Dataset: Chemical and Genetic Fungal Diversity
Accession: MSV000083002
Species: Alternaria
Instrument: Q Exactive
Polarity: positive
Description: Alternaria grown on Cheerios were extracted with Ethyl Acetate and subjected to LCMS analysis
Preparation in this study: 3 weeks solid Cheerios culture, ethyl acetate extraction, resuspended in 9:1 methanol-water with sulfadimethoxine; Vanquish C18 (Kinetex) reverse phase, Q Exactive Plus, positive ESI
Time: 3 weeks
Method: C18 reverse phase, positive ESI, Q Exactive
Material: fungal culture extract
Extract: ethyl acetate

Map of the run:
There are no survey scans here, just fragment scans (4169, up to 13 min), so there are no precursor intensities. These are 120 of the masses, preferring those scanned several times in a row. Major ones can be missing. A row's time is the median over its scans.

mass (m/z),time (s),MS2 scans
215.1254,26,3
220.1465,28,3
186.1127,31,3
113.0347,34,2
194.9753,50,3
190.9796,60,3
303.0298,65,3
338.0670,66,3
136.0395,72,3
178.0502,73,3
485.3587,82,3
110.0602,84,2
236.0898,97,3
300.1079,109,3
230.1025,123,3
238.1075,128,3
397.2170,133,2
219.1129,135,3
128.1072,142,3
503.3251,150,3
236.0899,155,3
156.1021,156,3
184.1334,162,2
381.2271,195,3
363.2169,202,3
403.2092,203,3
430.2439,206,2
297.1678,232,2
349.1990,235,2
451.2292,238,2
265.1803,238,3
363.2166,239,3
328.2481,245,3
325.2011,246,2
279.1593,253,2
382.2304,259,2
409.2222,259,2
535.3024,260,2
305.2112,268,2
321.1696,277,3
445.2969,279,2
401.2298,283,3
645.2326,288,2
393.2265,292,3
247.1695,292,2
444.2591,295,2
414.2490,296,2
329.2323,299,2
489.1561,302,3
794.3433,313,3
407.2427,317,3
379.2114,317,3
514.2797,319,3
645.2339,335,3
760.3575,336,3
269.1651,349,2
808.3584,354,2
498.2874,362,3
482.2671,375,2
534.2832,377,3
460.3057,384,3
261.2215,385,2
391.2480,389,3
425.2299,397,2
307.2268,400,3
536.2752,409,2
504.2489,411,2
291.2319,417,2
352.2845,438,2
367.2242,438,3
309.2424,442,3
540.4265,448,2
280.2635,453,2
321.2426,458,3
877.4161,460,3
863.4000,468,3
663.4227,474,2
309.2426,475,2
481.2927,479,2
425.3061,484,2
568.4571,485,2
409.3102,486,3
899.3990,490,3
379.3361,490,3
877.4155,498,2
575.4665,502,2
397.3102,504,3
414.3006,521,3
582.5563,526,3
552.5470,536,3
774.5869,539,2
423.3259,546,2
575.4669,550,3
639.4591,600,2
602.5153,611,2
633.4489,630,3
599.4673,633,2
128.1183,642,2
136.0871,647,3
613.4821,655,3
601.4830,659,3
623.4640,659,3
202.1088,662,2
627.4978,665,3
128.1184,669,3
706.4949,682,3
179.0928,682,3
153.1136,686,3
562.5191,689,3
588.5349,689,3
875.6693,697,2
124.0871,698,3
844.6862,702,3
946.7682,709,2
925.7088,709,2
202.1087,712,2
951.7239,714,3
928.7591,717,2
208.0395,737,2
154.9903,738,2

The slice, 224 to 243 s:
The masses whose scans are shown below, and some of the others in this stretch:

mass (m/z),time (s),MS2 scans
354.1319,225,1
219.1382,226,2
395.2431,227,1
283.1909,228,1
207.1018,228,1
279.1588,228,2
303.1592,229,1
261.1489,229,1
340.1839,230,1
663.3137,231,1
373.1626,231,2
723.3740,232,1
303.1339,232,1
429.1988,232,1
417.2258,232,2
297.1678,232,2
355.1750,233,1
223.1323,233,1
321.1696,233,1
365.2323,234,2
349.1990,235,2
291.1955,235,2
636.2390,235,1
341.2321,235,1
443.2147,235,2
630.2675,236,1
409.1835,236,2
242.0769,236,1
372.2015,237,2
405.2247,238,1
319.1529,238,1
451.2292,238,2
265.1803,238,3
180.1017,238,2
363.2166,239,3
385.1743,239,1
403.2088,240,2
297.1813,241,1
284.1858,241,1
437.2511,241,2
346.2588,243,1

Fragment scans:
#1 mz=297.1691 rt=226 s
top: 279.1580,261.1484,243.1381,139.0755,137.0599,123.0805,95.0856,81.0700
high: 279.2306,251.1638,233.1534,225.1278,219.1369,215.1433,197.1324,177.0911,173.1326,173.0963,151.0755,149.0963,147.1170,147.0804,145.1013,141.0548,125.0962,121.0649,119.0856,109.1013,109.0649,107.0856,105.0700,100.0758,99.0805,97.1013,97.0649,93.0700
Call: Best ion formula, uncertain: C16H25O5+.
Fragment ions: 81.0700: C6H9+; 93.0700: C7H9+; 95.0856: C7H11+; 97.0649: C6H9O+; 97.1013: C7H13+; 99.0805: C6H11O+ (C10H14O4 lost); 105.0700: C8H9+ (C8H16O5 lost); 107.0856: C8H11+ (C8H14O5 lost); 109.0649: C7H9O+ (C9H16O4 lost); 109.1013: C8H13+ (C8H12O5 lost); 119.0856: C9H11+ (C7H14O5 lost); 121.0649: C8H9O+ (C8H16O4 lost); 123.0805: C8H11O+ (C8H14O4 lost); 125.0962: C8H13O+ (C8H12O4 lost); 137.0599: C8H9O2+ (C8H16O3 lost); 139.0755: C8H11O2+ (C8H14O3 lost); 141.0548: C7H9O3+ (C9H16O2 lost); 145.1013: C11H13+ (C5H12O5 lost); 147.0804: C10H11O+ (C6H14O4 lost); 147.1170: C11H15+ (C5H10O5 lost); 149.0963: C10H13O+ (C6H12O4 lost); 151.0755: C9H11O2+ (C7H14O3 lost); 173.1326: C13H17+ (C3H8O5 lost); 177.0911: C11H13O2+ (C5H12O3 lost); 197.1324: C15H17+; 215.1433: C15H19O+; 225.1278: C16H17O+; 233.1534: C15H21O2+ (CH2O2 + H2O lost); 243.1381: C16H19O2+ (3 H2O lost); 251.1638: C15H23O3+ (CH2O2 lost); 261.1484: C16H21O3+ (2 H2O lost)

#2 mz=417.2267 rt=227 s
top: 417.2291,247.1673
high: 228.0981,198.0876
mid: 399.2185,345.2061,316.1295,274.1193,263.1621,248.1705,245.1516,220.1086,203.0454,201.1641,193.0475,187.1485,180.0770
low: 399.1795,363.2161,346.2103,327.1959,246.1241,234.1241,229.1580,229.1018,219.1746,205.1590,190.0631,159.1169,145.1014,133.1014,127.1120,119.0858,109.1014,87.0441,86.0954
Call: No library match. No confident formula. Low-mass fragments fit 159.1169 C12H15+, 145.1014 C11H13+, 109.1014 C8H13+.

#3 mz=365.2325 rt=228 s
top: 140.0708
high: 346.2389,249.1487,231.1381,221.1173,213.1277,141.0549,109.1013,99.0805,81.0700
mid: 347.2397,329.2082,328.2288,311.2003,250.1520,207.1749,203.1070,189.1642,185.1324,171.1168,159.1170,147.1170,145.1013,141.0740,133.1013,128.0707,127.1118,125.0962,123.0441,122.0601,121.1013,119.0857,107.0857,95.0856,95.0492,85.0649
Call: Likely formula C21H32O5 ([M+H]+, ion C21H33O5+).
Fragment ions: 81.0700: C6H9+; 85.0649: C5H9O+; 95.0492: C6H7O+; 95.0856: C7H11+; 99.0805: C6H11O+; 107.0857: C8H11+; 109.1013: C8H13+; 119.0857: C9H11+; 123.0441: C7H7O2+; 125.0962: C8H13O+; 127.1118: C8H15O+; 133.1013: C10H13+; 141.0549: C7H9O3+; 145.1013: C11H13+; 147.1170: C11H15+; 159.1170: C12H15+; 171.1168: C13H15+ (C8H18O5 lost); 185.1324: C14H17+ (C7H16O5 lost); 189.1642: C14H21+ (C7H12O5 lost); 203.1070: C13H15O2+ (C8H18O3 lost); 207.1749: C14H23O+ (C7H10O4 lost); 221.1173: C13H17O3+ (C8H16O2 lost); 231.1381: C15H19O2+ (C6H14O3 lost); 249.1487: C15H21O3+ (C6H12O2 lost); 311.2003: C21H27O2+ (3 H2O lost)

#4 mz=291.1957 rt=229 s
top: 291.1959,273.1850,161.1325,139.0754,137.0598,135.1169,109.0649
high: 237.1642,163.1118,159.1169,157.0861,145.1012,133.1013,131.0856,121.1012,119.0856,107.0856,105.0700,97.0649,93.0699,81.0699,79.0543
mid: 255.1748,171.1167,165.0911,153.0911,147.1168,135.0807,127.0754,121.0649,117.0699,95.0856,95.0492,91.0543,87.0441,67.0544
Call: A weak lead: FA 18:5;O, C18H26O3, [M+H]+.
Fragment ions: 67.0544: C5H7+; 79.0543: C6H7+; 81.0699: C6H9+; 87.0441: C4H7O2+; 91.0543: C7H7+; 93.0699: C7H9+ (C11H18O3 lost); 95.0492: C6H7O+ (C12H20O2 lost); 95.0856: C7H11+ (C11H16O3 lost); 97.0649: C6H9O+ (C12H18O2 lost); 105.0700: C8H9+ (C10H18O3 lost); 107.0856: C8H11+ (C10H16O3 lost); 109.0649: C7H9O+ (C11H18O2 lost); 117.0699: C9H9+ (C9H18O3 lost); 119.0856: C9H11+ (C9H16O3 lost); 121.0649: C8H9O+ (C10H18O2 lost); 127.0754: C7H11O2+ (C11H16O lost); 131.0856: C10H11+ (C8H16O3 lost); 133.1013: C10H13+ (C8H14O3 lost); 135.0807: C9H11O+ (C9H16O2 lost); 135.1169: C10H15+ (C8H12O3 lost); 137.0598: C8H9O2+ (C10H18O lost); 139.0754: C8H11O2+ (C10H16O lost); 145.1012: C11H13+ (C7H14O3 lost); 147.1168: C11H15+ (C7H12O3 lost); 153.0911: C9H13O2+ (C9H14O lost); 157.0861: C8H13O3+ (C10H14 lost); 159.1169: C12H15+ (C6H12O3 lost); 161.1325: C12H17+ (C6H10O3 lost); 163.1118: C11H15O+ (C7H12O2 lost); 165.0911: C10H13O2+ (C8H14O lost); 171.1167: C13H15+ (C5H12O3 lost); 237.1642: C18H21+ (3 H2O lost); 255.1748: C18H23O+ (2 H2O lost); 273.1850: C18H25O2+ (H2O lost); 291.1959: C18H27O3+ precursor

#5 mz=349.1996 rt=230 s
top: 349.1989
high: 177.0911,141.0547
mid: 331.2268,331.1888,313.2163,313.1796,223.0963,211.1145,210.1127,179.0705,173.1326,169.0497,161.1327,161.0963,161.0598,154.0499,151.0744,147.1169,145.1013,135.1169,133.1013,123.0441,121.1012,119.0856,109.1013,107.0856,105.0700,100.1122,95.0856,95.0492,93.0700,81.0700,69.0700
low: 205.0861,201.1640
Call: Likely formula C18H30O5 ([M+Na]+, ion C18H30NaO5+). A better scan would help confirm this.
Ranked candidates for C18H30O5 [M+Na]+: 2,3-Dinor-PGE1, CCCCCC(O)C=CC1C(O)CC(=O)C1CCCCC(=O)O (0.06); 16-D1c-PhytoP, CCC(O)C=CC1C(=O)CC(O)C1CCCCCCCC(=O)O (0.06); none of these (0.88)
Fragment ions: 69.0700: C5H9+; 81.0700: C6H9+; 93.0700: C7H9+; 95.0492: C6H7O+; 95.0856: C7H11+; 105.0700: C8H9+; 107.0856: C8H11+; 109.1013: C8H13+; 119.0856: C9H11+; 123.0441: C7H7O2+; 133.1013: C10H13+; 135.1169: C10H15+; 141.0547: C7H9O3+; 145.1013: C11H13+; 147.1169: C11H15+; 161.0598: C10H9O2+; 161.0963: C11H13O+; 161.1327: C12H17+ (C6H13NaO5 lost); 169.0497: C8H9O4+ (C10H21NaO lost); 173.1326: C13H17+; 177.0911: C11H13O2+; 179.0705: C10H11O3+; 201.1640: C15H21+; 223.0963: C12H15O4+; 331.1888: C18H28NaO4+ (H2O lost); 349.1989: C18H30NaO5+ precursor

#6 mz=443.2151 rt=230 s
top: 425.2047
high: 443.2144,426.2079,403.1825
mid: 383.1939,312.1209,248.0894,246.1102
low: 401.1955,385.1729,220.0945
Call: Likely formula C22H32N2O6 ([M+Na]+, ion C22H32N2NaO6+).
Fragment ions: 246.1102: C12H17NNaO3+ (C10H15NO3 lost); 248.0894: C11H15NNaO4+ (C11H17NO2 lost); 312.1209: C16H19NNaO4+ (C6H13NO2 lost); 383.1939: C20H28N2NaO4+ (C2H4O2 lost); 425.2047: C22H30N2NaO5+ (H2O lost); 443.2144: C22H32N2NaO6+ precursor

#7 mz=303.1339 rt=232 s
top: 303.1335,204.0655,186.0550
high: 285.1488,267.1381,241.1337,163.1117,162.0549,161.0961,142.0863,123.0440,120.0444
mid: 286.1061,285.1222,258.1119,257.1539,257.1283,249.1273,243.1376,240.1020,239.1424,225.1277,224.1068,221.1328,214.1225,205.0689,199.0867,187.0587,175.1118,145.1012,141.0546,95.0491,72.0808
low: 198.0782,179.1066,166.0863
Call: Likely formula C16H18N2O4 ([M+H]+, ion C16H19N2O4+).
Fragment ions: 72.0808: C4H10N+; 95.0491: C6H7O+; 120.0444: C7H6NO+ (C9H13NO3 lost); 123.0440: C7H7O2+ (C9H12N2O2 lost); 141.0546: C7H9O3+ (C9H10N2O lost); 142.0863: C7H12NO2+ (C9H7NO2 lost); 145.1012: C11H13+ (C5H6N2O4 lost); 161.0961: C11H13O+ (C5H6N2O3 lost); 162.0549: C9H8NO2+ (C7H11NO2 lost); 163.1117: C11H15O+ (C5H4N2O3 lost); 175.1118: C12H15O+ (C4H4N2O3 lost); 186.0550: C11H8NO2+ (C5H11NO2 lost); 199.0867: C12H11N2O+ (C4H8O3 lost); 204.0655: C11H10NO3+ (C5H9NO lost); 214.1225: C14H16NO+ (C2H3NO3 lost); 224.1068: C15H14NO+ (CH5NO3 lost); 240.1020: C15H14NO2+ (CH5NO2 lost); 241.1337: C15H17N2O+ (CH2O3 lost); 257.1283: C15H17N2O2+ (CH2O2 lost); 258.1119: C15H16NO3+ (CH3NO lost); 303.1335: C16H19N2O4+ precursor

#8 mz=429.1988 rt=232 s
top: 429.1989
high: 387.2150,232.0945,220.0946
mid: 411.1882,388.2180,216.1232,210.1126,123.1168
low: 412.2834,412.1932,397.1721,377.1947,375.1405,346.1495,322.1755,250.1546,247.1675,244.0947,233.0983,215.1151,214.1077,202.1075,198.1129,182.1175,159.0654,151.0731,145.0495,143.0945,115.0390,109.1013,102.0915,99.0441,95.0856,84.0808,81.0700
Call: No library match. No confident formula. Losses from the precursor: H2O to 411.1882. Low-mass fragments fit 159.0654 C7H11O4+, 145.0495 C6H9O4+, 123.1168 C9H15+, 115.0390 C5H7O3+, 109.1013 C8H13+, 102.0915 C5H12NO+, 99.0441 C5H7O2+, 95.0856 C7H11+, 84.0808 C5H10N+, 81.0700 C6H9+.

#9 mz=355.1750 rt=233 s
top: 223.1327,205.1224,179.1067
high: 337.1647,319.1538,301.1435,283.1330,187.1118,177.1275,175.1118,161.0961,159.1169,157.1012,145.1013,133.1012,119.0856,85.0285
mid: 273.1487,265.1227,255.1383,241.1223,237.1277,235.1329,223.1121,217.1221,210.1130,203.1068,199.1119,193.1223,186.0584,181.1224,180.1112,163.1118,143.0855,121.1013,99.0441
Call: Likely formula C18H26O7 ([M+H]+, ion C18H27O7+).
Fragment ions: 85.0285: C4H5O2+; 99.0441: C5H7O2+; 119.0856: C9H11+; 133.1012: C10H13+; 143.0855: C11H11+; 145.1013: C11H13+; 157.1012: C12H13+ (C6H14O7 lost); 159.1169: C12H15+ (C6H12O7 lost); 161.0961: C11H13O+ (C7H14O6 lost); 163.1118: C11H15O+ (C7H12O6 lost); 175.1118: C12H15O+ (C6H12O6 lost); 177.1275: C12H17O+ (C6H10O6 lost); 179.1067: C11H15O2+ (C7H12O5 lost); 181.1224: C11H17O2+ (C7H10O5 lost); 187.1118: C13H15O+ (C5H12O6 lost); 193.1223: C12H17O2+ (C6H10O5 lost); 203.1068: C13H15O2+ (C5H12O5 lost); 205.1224: C13H17O2+ (C5H10O5 lost); 217.1221: C14H17O2+ (C4H10O5 lost); 223.1121: C16H15O+; 223.1327: C13H19O3+ (C5H8O4 lost); 235.1329: C14H19O3+ (C4H8O4 lost); 237.1277: C17H17O+; 241.1223: C16H17O2+; 255.1383: C17H19O2+; 265.1227: C18H17O2+; 273.1487: C17H21O3+; 283.1330: C18H19O3+; 301.1435: C18H21O4+ (3 H2O lost); 319.1538: C18H23O5+ (2 H2O lost); 337.1647: C18H25O6+ (H2O lost)

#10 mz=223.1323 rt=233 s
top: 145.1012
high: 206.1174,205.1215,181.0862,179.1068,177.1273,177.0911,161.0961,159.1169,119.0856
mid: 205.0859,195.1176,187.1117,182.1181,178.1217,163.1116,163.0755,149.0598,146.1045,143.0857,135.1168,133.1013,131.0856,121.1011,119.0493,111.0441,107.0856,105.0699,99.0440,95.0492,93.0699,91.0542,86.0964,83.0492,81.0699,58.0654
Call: Composition C13H19O3+; not identified further.
Fragment ions: 81.0699: C6H9+ (C7H10O3 lost); 83.0492: C5H7O+ (C8H12O2 lost); 91.0542: C7H7+ (C6H12O3 lost); 93.0699: C7H9+ (C6H10O3 lost); 95.0492: C6H7O+ (C7H12O2 lost); 99.0440: C5H7O2+ (C8H12O lost); 105.0699: C8H9+ (C5H10O3 lost); 107.0856: C8H11+ (C5H8O3 lost); 111.0441: C6H7O2+ (C7H12O lost); 119.0493: C8H7O+ (C5H12O2 lost); 119.0856: C9H11+ (C4H8O3 lost); 131.0856: C10H11+ (C3H8O3 lost); 133.1013: C10H13+ (C3H6O3 lost); 135.1168: C10H15+ (C3H4O3 lost); 143.0857: C11H11+; 145.1012: C11H13+ (C2H6O3 lost); 149.0598: C9H9O2+ (C4H10O lost); 159.1169: C12H15+ (CH2O2 + H2O lost); 161.0961: C11H13O+ (C2H6O2 lost); 163.0755: C10H11O2+ (C3H8O lost); 163.1116: C11H15O+ (C2H4O2 lost); 177.0911: C11H13O2+ (C2H6O lost); 177.1273: C12H17O+ (CH2O2 lost); 179.1068: C11H15O2+ (C2H4O lost); 181.0862: C10H13O3+ (C3H6 lost); 187.1117: C13H15O+ (2 H2O lost); 205.1215: C13H17O2+ (H2O lost)

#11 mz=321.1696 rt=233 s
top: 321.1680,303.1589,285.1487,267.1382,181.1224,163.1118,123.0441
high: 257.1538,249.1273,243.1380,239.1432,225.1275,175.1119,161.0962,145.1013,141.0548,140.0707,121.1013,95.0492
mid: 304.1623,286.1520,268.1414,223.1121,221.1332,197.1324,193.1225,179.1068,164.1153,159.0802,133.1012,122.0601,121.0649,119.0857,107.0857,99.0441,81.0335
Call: Composition C18H25O5+; not identified further.
Fragment ions: 81.0335: C5H5O+; 95.0492: C6H7O+; 99.0441: C5H7O2+; 107.0857: C8H11+; 119.0857: C9H11+; 121.0649: C8H9O+; 123.0441: C7H7O2+ (C11H18O3 lost); 133.1012: C10H13+ (C8H12O5 lost); 141.0548: C7H9O3+ (C11H16O2 lost); 145.1013: C11H13+ (C7H12O5 lost); 159.0802: C11H11O+ (C7H14O4 lost); 161.0962: C11H13O+ (C7H12O4 lost); 163.1118: C11H15O+ (C7H10O4 lost); 175.1119: C12H15O+ (C6H10O4 lost); 179.1068: C11H15O2+ (C7H10O3 lost); 181.1224: C11H17O2+ (C7H8O3 lost); 193.1225: C12H17O2+ (C6H8O3 lost); 197.1324: C15H17+ (C3H8O5 lost); 221.1332: C17H17+; 223.1121: C16H15O+; 225.1275: C16H17O+; 239.1432: C17H19O+; 243.1380: C16H19O2+ (C2H6O3 lost); 249.1273: C18H17O+; 257.1538: C17H21O2+ (CH2O2 + H2O lost); 267.1382: C18H19O2+ (3 H2O lost); 285.1487: C18H21O3+ (2 H2O lost); 303.1589: C18H23O4+ (H2O lost); 321.1680: C18H25O5+ precursor

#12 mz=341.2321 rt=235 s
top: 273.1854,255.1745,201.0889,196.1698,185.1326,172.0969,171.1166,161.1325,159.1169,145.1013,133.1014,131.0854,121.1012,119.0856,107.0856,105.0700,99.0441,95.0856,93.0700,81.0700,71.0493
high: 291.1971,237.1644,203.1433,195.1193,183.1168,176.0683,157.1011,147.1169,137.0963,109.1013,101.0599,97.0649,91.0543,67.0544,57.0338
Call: Best ion formula, uncertain: C19H33O5+.
Fragment ions: 57.0338: C3H5O+; 67.0544: C5H7+; 71.0493: C4H7O+; 81.0700: C6H9+; 91.0543: C7H7+; 93.0700: C7H9+; 95.0856: C7H11+; 97.0649: C6H9O+; 99.0441: C5H7O2+; 101.0599: C5H9O2+; 105.0700: C8H9+; 107.0856: C8H11+; 109.1013: C8H13+; 119.0856: C9H11+; 131.0854: C10H11+; 133.1014: C10H13+; 137.0963: C9H13O+; 145.1013: C11H13+; 147.1169: C11H15+ (C8H18O5 lost); 157.1011: C12H13+; 159.1169: C12H15+; 161.1325: C12H17+ (C7H16O5 lost); 171.1166: C13H15+; 183.1168: C14H15+; 185.1326: C14H17+; 237.1644: C18H21+; 255.1745: C18H23O+; 273.1854: C18H25O2+

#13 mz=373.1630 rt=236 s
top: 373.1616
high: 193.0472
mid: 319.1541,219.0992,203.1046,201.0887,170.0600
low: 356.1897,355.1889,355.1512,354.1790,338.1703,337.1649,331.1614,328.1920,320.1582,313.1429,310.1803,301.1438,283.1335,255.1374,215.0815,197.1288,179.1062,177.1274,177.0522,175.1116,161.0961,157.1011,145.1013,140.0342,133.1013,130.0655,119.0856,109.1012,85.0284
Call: Likely formula C19H26O6 ([M+Na]+, ion C19H26NaO6+).
Fragment ions: 85.0284: C4H5O2+; 109.1012: C8H13+; 119.0856: C9H11+; 133.1013: C10H13+; 145.1013: C11H13+; 157.1011: C12H13+; 161.0961: C11H13O+; 175.1116: C12H15O+ (C7H11NaO5 lost); 177.0522: C8H10NaO3+ (C11H16O3 lost); 177.1274: C12H17O+ (C7H9NaO5 lost); 179.1062: C11H15O2+ (C8H11NaO4 lost); 193.0472: C8H10NaO4+ (C11H16O2 lost); 201.0887: C11H14NaO2+ (C8H12O4 lost); 203.1046: C11H16NaO2+ (C8H10O4 lost); 219.0992: C11H16NaO3+ (C8H10O3 lost); 255.1374: C17H19O2+; 283.1335: C18H19O3+; 301.1438: C18H21O4+; 313.1429: C19H21O4+; 319.1541: C18H23O5+ (CH3NaO lost); 337.1649: C18H25O6+ (CHNa lost); 355.1512: C19H24NaO5+ (H2O lost); 373.1616: C19H26NaO6+ precursor

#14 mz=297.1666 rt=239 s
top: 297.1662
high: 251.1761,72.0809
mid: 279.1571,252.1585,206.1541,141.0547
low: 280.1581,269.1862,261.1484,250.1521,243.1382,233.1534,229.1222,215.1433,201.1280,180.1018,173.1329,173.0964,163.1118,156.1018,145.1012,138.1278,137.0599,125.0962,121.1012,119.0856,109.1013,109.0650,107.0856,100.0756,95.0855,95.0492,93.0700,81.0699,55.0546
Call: Best ion formula, uncertain: C14H26NaO5+. A better scan would help confirm this.

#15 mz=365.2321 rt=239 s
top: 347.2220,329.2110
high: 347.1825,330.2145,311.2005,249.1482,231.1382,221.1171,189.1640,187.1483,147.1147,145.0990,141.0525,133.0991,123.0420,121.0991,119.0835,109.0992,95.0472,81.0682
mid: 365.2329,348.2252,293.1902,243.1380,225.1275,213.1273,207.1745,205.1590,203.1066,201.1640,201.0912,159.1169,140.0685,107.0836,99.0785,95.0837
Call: Likely formula C21H32O5 ([M+H]+, ion C21H33O5+). A better scan would help confirm this.
Fragment ions: 159.1169: C12H15+; 187.1483: C14H19+ (C7H14O5 lost); 189.1640: C14H21+ (C7H12O5 lost); 201.1640: C15H21+ (C6H12O5 lost); 203.1066: C13H15O2+ (C8H18O3 lost); 205.1590: C14H21O+ (C7H12O4 lost); 207.1745: C14H23O+ (C7H10O4 lost); 221.1171: C13H17O3+ (C8H16O2 lost); 231.1382: C15H19O2+ (C6H14O3 lost); 249.1482: C15H21O3+ (C6H12O2 lost); 293.1902: C21H25O+; 311.2005: C21H27O2+ (3 H2O lost); 329.2110: C21H29O3+ (2 H2O lost); 347.2220: C21H31O4+ (H2O lost); 365.2329: C21H33O5+ precursor

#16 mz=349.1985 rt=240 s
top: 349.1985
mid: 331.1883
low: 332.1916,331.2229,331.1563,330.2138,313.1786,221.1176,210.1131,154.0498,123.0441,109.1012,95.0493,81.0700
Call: Likely formula C18H30O5 ([M+Na]+, ion C18H30NaO5+).
Ranked candidates for C18H30O5 [M+Na]+: 2,3-Dinor-PGE1, CCCCCC(O)C=CC1C(O)CC(=O)C1CCCCC(=O)O (0.07); 16-D1c-PhytoP, CCC(O)C=CC1C(=O)CC(O)C1CCCCCCCC(=O)O (0.07); none of these (0.86)
Fragment ions: 81.0700: C6H9+; 95.0493: C6H7O+; 109.1012: C8H13+; 123.0441: C7H7O2+; 221.1176: C13H17O3+; 331.1883: C18H28NaO4+ (H2O lost); 349.1985: C18H30NaO5+ precursor

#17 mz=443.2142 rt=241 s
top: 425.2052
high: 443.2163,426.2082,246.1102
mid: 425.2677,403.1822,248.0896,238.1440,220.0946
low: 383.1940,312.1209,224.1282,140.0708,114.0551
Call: Likely formula C22H32N2O6 ([M+Na]+, ion C22H32N2NaO6+).
Fragment ions: 220.0946: C10H15NNaO3+; 238.1440: C13H20NO3+; 246.1102: C12H17NNaO3+ (C10H15NO3 lost); 248.0896: C11H15NNaO4+ (C11H17NO2 lost); 425.2052: C22H30N2NaO5+ (H2O lost); 443.2163: C22H32N2NaO6+ precursor

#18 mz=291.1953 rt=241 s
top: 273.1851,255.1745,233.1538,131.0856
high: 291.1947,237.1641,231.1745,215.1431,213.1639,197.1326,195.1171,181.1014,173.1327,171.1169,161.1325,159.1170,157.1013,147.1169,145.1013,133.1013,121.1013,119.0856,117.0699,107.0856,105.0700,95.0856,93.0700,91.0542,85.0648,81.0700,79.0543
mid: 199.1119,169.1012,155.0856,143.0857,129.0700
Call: Composition C18H27O3+; not identified further.
Fragment ions: 79.0543: C6H7+; 81.0700: C6H9+; 85.0648: C5H9O+; 91.0542: C7H7+; 93.0700: C7H9+ (C11H18O3 lost); 95.0856: C7H11+ (C11H16O3 lost); 105.0700: C8H9+ (C10H18O3 lost); 107.0856: C8H11+ (C10H16O3 lost); 117.0699: C9H9+ (C9H18O3 lost); 119.0856: C9H11+ (C9H16O3 lost); 129.0700: C10H9+ (C8H18O3 lost); 131.0856: C10H11+ (C8H16O3 lost); 133.1013: C10H13+ (C8H14O3 lost); 143.0857: C11H11+ (C7H16O3 lost); 145.1013: C11H13+ (C7H14O3 lost); 147.1169: C11H15+ (C7H12O3 lost); 155.0856: C12H11+; 157.1013: C12H13+ (C6H14O3 lost); 159.1170: C12H15+ (C6H12O3 lost); 161.1325: C12H17+ (C6H10O3 lost); 171.1169: C13H15+ (C5H12O3 lost); 173.1327: C13H17+ (C5H10O3 lost); 195.1171: C15H15+; 197.1326: C15H17+; 213.1639: C16H21+ (C2H6O3 lost); 215.1431: C15H19O+ (C3H8O2 lost); 231.1745: C16H23O+ (C2H4O2 lost); 233.1538: C15H21O2+ (C3H6O lost); 237.1641: C18H21+ (3 H2O lost); 255.1745: C18H23O+ (2 H2O lost); 273.1851: C18H25O2+ (H2O lost); 291.1947: C18H27O3+ precursor

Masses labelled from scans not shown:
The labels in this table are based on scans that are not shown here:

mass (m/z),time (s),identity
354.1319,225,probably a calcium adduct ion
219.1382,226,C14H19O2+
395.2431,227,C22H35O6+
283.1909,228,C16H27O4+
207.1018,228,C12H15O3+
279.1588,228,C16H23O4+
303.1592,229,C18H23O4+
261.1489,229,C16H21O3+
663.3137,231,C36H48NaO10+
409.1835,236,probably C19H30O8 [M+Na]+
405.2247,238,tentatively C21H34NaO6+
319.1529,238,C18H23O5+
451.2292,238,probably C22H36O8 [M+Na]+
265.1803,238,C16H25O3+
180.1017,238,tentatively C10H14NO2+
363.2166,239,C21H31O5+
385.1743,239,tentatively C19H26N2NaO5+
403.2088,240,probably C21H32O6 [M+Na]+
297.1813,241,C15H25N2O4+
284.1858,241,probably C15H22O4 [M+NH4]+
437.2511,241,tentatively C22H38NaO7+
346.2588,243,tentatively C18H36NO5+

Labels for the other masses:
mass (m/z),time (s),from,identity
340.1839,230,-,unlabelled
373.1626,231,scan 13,probably C19H26O6 [M+Na]+
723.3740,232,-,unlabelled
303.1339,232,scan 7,probably C16H18N2O4 [M+H]+
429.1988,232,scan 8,unlabelled
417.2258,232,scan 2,unlabelled
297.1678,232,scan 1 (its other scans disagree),tentatively C16H25O5+
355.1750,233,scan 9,probably C18H26O7 [M+H]+
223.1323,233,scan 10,C13H19O3+
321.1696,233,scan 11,C18H25O5+
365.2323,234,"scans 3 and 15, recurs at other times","probably C21H32O5 [M+H]+ (perhaps background, or a peak's tail)"
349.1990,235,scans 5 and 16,probably C18H30O5 [M+Na]+
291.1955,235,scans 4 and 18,"tentatively FA 18:5;O, C18H26O3 [M+H]+"
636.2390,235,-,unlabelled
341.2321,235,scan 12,tentatively C19H33O5+
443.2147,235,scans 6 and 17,probably C22H32N2O6 [M+Na]+
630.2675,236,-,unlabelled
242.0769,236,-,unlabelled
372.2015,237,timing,probably [M+NH4]+ of the molecule that gives 355.1750 (C18H26O7)

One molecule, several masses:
- At 233 s, 2 masses probably come from one molecule, C18H26O7: 355.1750 [M+H]+ and 372.2015 [M+NH4]+.